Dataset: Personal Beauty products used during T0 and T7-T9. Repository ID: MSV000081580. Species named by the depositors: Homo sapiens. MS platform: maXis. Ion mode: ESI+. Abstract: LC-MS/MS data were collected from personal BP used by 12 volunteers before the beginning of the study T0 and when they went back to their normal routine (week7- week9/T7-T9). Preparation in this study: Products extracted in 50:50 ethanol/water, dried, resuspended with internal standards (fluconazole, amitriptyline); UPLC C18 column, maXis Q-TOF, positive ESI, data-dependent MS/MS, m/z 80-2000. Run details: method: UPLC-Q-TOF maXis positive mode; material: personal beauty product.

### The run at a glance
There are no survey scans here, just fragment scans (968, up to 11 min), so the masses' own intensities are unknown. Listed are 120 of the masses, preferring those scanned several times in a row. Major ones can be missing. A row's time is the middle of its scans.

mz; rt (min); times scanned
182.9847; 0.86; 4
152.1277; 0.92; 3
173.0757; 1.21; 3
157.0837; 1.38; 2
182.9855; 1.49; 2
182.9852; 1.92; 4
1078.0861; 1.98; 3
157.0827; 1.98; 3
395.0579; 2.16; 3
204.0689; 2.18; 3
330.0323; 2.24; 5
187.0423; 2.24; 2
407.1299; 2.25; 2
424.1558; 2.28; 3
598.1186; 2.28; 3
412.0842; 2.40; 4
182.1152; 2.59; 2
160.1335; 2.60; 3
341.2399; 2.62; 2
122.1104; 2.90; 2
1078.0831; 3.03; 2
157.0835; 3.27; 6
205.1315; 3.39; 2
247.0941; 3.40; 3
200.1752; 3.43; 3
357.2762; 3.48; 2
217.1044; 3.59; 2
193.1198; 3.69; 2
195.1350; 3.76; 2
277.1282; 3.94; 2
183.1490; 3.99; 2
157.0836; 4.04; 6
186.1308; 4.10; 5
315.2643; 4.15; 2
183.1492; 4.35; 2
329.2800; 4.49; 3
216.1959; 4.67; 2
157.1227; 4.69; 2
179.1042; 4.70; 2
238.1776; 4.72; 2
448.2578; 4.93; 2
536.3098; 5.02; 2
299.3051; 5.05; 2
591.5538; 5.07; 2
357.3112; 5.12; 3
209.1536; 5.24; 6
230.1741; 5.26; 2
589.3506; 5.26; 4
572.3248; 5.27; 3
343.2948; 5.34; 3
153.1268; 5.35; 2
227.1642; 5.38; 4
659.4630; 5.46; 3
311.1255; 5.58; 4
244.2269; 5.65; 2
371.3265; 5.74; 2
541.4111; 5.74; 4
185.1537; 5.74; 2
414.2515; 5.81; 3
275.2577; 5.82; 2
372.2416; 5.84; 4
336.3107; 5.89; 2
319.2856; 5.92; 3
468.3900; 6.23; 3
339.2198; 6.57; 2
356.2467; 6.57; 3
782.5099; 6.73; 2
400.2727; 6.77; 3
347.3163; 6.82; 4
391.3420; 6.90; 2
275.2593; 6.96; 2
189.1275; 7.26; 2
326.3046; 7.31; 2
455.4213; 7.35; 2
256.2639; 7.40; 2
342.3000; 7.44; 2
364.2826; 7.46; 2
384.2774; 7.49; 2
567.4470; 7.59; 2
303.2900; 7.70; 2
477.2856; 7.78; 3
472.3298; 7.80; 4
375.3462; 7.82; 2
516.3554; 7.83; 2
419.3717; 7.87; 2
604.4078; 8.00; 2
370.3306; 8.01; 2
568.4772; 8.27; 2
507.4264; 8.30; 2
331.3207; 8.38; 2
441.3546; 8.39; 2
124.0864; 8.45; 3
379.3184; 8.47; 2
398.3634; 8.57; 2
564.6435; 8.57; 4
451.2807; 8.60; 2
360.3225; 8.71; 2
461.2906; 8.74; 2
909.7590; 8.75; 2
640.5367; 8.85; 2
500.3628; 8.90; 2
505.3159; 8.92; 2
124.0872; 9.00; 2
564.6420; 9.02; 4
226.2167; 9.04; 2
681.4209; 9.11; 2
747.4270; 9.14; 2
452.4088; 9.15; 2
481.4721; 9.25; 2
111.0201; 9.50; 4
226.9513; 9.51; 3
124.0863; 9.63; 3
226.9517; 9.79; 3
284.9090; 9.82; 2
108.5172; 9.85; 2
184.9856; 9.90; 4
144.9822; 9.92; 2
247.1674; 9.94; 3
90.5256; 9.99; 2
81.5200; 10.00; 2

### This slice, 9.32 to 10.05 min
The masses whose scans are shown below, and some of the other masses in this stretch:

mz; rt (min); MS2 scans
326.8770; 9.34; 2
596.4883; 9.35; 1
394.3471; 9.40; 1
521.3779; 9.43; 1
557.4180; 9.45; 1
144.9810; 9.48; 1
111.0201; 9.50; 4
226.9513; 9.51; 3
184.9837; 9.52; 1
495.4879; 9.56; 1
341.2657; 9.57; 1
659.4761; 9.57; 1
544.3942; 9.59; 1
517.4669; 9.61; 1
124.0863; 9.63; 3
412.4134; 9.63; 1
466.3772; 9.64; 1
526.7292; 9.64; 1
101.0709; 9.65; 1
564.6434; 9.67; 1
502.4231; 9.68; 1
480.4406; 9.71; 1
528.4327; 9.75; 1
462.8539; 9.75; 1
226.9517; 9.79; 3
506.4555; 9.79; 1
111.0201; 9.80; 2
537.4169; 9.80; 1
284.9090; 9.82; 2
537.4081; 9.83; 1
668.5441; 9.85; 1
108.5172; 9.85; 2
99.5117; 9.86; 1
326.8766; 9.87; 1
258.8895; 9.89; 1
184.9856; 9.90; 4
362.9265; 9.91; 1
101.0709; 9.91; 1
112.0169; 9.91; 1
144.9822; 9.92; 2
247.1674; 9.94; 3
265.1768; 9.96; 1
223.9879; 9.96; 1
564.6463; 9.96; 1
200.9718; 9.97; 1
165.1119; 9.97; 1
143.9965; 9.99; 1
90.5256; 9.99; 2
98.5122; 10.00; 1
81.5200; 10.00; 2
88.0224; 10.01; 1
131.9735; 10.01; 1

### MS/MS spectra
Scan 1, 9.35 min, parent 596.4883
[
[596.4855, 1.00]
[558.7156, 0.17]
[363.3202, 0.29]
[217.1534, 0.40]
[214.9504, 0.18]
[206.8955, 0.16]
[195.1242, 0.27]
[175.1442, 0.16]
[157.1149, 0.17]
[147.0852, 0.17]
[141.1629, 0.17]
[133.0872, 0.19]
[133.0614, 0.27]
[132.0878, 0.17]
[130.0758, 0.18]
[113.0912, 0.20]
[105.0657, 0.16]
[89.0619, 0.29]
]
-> By mass alone: 141.1629 C10H21+. No confident formula. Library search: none.

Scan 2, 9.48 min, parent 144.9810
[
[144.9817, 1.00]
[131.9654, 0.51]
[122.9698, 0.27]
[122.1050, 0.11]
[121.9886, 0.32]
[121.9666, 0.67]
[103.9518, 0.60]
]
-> Reads as inorganic or metal-containing ion. Confidence 0.80.

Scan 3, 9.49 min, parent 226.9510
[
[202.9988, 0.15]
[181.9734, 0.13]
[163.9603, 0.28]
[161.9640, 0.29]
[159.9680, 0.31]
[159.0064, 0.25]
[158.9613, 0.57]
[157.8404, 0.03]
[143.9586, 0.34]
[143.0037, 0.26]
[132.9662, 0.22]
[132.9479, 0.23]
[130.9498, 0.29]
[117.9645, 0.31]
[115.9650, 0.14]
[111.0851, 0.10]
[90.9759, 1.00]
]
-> Reads as salt cluster ion. A better scan would help confirm this. Confidence 0.76.

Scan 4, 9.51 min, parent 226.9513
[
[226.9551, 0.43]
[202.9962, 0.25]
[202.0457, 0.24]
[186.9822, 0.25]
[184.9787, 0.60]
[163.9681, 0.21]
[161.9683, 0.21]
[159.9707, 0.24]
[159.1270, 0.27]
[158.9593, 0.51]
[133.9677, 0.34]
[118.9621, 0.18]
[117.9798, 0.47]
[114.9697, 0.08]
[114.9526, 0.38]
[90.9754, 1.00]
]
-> Reads as salt cluster ion. A better scan would help confirm this. Confidence 0.78.

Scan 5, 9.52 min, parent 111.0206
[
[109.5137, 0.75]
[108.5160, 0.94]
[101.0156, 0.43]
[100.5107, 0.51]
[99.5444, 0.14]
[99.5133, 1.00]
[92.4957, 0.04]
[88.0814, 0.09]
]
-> Ion formula probably C2H8O3P+. A better scan would help confirm this. Much of the strong signal is not assigned to this ion.

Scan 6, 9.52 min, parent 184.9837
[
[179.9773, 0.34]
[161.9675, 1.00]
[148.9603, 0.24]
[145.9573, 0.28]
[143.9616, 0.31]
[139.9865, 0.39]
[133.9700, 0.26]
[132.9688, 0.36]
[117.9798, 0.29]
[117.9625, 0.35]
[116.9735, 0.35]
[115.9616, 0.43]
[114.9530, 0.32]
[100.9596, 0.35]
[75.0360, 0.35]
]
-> Reads as inorganic or metal-containing ion. Confidence 0.80.

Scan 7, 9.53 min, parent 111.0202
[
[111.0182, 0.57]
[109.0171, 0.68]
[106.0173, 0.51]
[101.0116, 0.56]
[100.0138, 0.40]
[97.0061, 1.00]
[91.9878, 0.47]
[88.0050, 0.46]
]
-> Ion formula probably C2H8O3P+. A better scan would help confirm this.

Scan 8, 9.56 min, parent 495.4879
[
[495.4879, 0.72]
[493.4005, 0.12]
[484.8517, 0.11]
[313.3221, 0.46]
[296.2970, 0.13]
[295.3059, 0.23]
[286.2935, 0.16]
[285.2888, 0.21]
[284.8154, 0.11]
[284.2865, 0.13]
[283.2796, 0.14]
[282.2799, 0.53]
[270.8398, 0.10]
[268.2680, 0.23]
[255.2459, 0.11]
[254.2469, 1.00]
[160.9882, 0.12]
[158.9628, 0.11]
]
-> Formula candidates: C31H63N2O2+, score 0.27. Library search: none.

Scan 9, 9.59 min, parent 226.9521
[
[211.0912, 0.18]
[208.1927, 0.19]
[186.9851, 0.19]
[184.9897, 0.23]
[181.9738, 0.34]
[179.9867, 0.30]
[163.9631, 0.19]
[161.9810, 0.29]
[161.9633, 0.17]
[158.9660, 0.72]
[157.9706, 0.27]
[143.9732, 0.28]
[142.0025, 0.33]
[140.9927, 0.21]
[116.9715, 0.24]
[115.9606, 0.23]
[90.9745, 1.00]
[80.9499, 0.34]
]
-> Reads as salt cluster ion. A better scan would help confirm this. Confidence 0.76.

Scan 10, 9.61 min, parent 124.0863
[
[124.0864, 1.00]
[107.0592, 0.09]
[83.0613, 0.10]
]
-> Ion formula probably C6H10N3+. A better scan would help confirm this. Confidence 0.75.
Peak assignments: 83.0613 = C4H7N2+ (C2H3N lost) | 107.0592 = C6H7N2+ (NH3 lost) | 124.0864 = C6H10N3+ precursor

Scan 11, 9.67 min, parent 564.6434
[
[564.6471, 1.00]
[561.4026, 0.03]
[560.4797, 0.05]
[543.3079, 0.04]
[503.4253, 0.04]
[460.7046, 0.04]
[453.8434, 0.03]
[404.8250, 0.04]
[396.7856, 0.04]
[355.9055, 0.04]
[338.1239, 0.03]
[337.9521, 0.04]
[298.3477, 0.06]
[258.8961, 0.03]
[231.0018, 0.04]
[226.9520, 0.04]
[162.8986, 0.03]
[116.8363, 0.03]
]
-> Ion formula probably C39H82N+.

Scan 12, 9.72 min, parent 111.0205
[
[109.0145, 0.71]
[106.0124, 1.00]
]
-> Ion formula probably C2H8O3P+. A better scan would help confirm this.

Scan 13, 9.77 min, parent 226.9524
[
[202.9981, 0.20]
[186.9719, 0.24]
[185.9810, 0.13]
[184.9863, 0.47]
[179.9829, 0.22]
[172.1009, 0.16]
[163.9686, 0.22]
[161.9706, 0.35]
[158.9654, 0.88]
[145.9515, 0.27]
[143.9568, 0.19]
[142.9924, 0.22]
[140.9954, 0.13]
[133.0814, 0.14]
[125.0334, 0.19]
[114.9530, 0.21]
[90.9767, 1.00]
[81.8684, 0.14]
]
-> Reads as salt cluster ion. Confidence 0.80.

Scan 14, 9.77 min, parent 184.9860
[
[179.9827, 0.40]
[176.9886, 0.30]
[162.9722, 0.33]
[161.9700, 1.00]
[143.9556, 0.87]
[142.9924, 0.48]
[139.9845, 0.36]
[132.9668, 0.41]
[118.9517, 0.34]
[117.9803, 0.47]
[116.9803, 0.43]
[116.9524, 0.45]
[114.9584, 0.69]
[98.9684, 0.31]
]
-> Reads as inorganic or metal-containing ion. A better scan would help confirm this. Confidence 0.77.

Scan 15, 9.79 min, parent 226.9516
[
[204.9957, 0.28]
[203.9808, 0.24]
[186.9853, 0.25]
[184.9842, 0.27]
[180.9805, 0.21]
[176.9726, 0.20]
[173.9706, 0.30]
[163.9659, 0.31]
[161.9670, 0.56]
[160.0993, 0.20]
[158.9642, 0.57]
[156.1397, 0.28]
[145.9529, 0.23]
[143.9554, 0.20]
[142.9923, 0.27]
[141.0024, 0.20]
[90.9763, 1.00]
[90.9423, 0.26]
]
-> Reads as salt cluster ion. A better scan would help confirm this. Confidence 0.78.

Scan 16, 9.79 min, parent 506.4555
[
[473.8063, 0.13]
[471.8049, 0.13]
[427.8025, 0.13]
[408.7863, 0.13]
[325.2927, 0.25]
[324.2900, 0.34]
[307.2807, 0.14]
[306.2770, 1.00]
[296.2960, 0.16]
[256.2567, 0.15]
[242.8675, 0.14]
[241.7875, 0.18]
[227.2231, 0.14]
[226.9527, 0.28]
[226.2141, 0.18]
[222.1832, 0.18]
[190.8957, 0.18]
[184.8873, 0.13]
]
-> Formula candidates: C32H60NO3+, score 0.22. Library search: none.

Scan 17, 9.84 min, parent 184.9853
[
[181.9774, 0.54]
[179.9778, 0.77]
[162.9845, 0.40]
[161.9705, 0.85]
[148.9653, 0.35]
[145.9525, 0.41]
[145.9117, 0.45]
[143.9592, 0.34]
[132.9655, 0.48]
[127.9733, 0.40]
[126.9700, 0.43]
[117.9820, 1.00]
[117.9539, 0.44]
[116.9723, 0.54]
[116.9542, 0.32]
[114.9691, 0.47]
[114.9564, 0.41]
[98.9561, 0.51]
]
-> Reads as inorganic or metal-containing ion. A better scan would help confirm this. Confidence 0.78.

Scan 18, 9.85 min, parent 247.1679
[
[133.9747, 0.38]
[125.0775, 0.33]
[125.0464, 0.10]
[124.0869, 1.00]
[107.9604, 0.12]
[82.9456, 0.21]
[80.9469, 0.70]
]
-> Ion formula probably C12H19N6+. A better scan would help confirm this.

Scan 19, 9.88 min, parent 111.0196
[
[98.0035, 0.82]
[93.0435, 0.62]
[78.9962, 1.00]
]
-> Ion formula probably C2H8O3P+. A better scan would help confirm this. Much of the strong signal is not assigned to this ion.

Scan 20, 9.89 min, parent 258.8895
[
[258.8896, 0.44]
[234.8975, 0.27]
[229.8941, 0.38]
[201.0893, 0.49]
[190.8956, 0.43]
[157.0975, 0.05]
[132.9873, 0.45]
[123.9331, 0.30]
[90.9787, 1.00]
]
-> Reads as inorganic or metal-containing ion. A better scan would help confirm this. Confidence 0.78.

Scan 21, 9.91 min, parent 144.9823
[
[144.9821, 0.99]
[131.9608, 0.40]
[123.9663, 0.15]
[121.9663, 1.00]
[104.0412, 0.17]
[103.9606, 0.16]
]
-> Reads as inorganic or metal-containing ion. Confidence 0.80.

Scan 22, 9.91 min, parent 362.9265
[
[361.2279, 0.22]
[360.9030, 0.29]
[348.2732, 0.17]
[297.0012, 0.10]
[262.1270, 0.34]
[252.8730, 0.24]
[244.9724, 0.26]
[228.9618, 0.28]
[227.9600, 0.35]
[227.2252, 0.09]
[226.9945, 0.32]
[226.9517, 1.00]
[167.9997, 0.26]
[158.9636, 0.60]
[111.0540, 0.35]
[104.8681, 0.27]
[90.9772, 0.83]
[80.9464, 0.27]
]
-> Reads as salt cluster ion. A better scan would help confirm this. Confidence 0.78.

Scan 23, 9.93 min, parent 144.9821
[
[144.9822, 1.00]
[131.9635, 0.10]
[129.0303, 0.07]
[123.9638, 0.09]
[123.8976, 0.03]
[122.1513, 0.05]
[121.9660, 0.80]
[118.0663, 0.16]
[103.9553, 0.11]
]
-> Reads as inorganic or metal-containing ion. Confidence 0.80.

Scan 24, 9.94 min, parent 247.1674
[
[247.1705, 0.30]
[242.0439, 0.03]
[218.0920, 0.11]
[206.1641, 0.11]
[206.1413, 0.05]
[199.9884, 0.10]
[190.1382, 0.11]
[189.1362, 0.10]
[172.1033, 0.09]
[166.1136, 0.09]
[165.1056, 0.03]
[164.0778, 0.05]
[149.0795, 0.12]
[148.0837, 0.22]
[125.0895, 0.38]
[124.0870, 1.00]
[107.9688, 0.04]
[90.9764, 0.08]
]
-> Ion formula probably C12H19N6+. A better scan would help confirm this.

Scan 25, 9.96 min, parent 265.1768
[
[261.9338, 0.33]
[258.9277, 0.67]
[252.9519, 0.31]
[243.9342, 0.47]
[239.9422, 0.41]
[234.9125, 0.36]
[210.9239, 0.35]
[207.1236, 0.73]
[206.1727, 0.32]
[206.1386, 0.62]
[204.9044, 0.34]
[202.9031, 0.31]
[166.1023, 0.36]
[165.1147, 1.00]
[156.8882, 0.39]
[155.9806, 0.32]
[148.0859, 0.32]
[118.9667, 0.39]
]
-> Ion formula probably C12H21N6O+. Another ion of the same compound would help confirm this. Much of the strong signal is not assigned to this ion.

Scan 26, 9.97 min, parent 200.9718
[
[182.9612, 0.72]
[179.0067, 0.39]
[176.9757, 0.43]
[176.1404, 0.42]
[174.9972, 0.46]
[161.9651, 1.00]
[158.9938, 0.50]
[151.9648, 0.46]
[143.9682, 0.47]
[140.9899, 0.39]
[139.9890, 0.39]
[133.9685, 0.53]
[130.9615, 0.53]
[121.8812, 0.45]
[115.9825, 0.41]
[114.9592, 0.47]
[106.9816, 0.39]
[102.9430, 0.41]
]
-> Neutral losses: H2O to 182.9612. No confident formula. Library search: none.

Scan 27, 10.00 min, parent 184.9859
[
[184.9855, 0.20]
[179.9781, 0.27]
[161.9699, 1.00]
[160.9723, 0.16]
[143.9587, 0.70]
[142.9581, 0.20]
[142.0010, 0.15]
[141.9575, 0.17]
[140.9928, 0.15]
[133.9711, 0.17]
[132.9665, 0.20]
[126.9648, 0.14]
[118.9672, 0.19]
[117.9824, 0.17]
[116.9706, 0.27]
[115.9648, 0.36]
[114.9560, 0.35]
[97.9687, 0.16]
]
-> Reads as inorganic or metal-containing ion. Confidence 0.80.

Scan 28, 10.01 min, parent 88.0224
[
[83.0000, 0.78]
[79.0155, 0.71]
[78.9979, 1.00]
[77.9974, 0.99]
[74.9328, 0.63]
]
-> Ion formula C3H6NS+; adduct and structure open. A better scan would help confirm this.

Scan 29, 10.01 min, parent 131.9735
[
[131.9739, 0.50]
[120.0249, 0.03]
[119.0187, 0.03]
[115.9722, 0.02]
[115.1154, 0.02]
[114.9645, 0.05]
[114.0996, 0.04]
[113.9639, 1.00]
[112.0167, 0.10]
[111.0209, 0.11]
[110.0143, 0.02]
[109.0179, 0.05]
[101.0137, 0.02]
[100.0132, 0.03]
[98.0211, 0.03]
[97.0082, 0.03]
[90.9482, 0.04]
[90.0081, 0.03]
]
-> Reads as inorganic or metal-containing ion. Confidence 0.80.

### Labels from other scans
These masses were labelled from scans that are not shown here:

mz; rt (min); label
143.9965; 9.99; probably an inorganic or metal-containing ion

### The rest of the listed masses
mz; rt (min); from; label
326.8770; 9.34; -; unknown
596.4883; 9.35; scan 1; unknown
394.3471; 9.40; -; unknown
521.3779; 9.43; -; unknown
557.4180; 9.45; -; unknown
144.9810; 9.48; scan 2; probably an inorganic or metal-containing ion
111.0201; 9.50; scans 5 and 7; tentatively C2H8O3P+ (the spectrum may be mixed)
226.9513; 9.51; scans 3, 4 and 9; probably a salt cluster ion
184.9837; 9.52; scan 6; probably an inorganic or metal-containing ion
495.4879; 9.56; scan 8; unknown
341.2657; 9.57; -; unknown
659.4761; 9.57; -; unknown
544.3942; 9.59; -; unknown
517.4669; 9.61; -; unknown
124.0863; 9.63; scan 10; tentatively C6H10N3+
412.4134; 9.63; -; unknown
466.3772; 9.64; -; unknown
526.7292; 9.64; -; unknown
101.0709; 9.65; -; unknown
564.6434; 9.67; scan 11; tentatively C39H82N+
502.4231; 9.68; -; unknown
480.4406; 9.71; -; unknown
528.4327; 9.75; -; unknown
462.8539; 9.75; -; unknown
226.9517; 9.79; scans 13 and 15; probably a salt cluster ion
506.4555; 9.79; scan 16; unknown
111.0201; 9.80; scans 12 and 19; tentatively C2H8O3P+
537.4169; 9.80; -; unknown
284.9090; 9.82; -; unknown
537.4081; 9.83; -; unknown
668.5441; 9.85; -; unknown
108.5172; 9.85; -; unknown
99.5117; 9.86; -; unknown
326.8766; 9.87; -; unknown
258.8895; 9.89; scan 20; probably an inorganic or metal-containing ion
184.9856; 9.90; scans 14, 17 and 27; probably an inorganic or metal-containing ion
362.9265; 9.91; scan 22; probably a salt cluster ion
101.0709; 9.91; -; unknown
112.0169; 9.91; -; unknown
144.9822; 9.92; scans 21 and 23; probably an inorganic or metal-containing ion
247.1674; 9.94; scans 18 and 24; tentatively C12H19N6+
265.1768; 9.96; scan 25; tentatively C12H21N6O+ (the spectrum may be mixed)
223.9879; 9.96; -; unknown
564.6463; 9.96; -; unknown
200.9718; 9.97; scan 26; unknown
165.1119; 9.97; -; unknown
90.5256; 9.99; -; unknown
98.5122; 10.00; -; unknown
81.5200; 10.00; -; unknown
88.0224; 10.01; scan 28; probably C3H6NS+
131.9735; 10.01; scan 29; probably an inorganic or metal-containing ion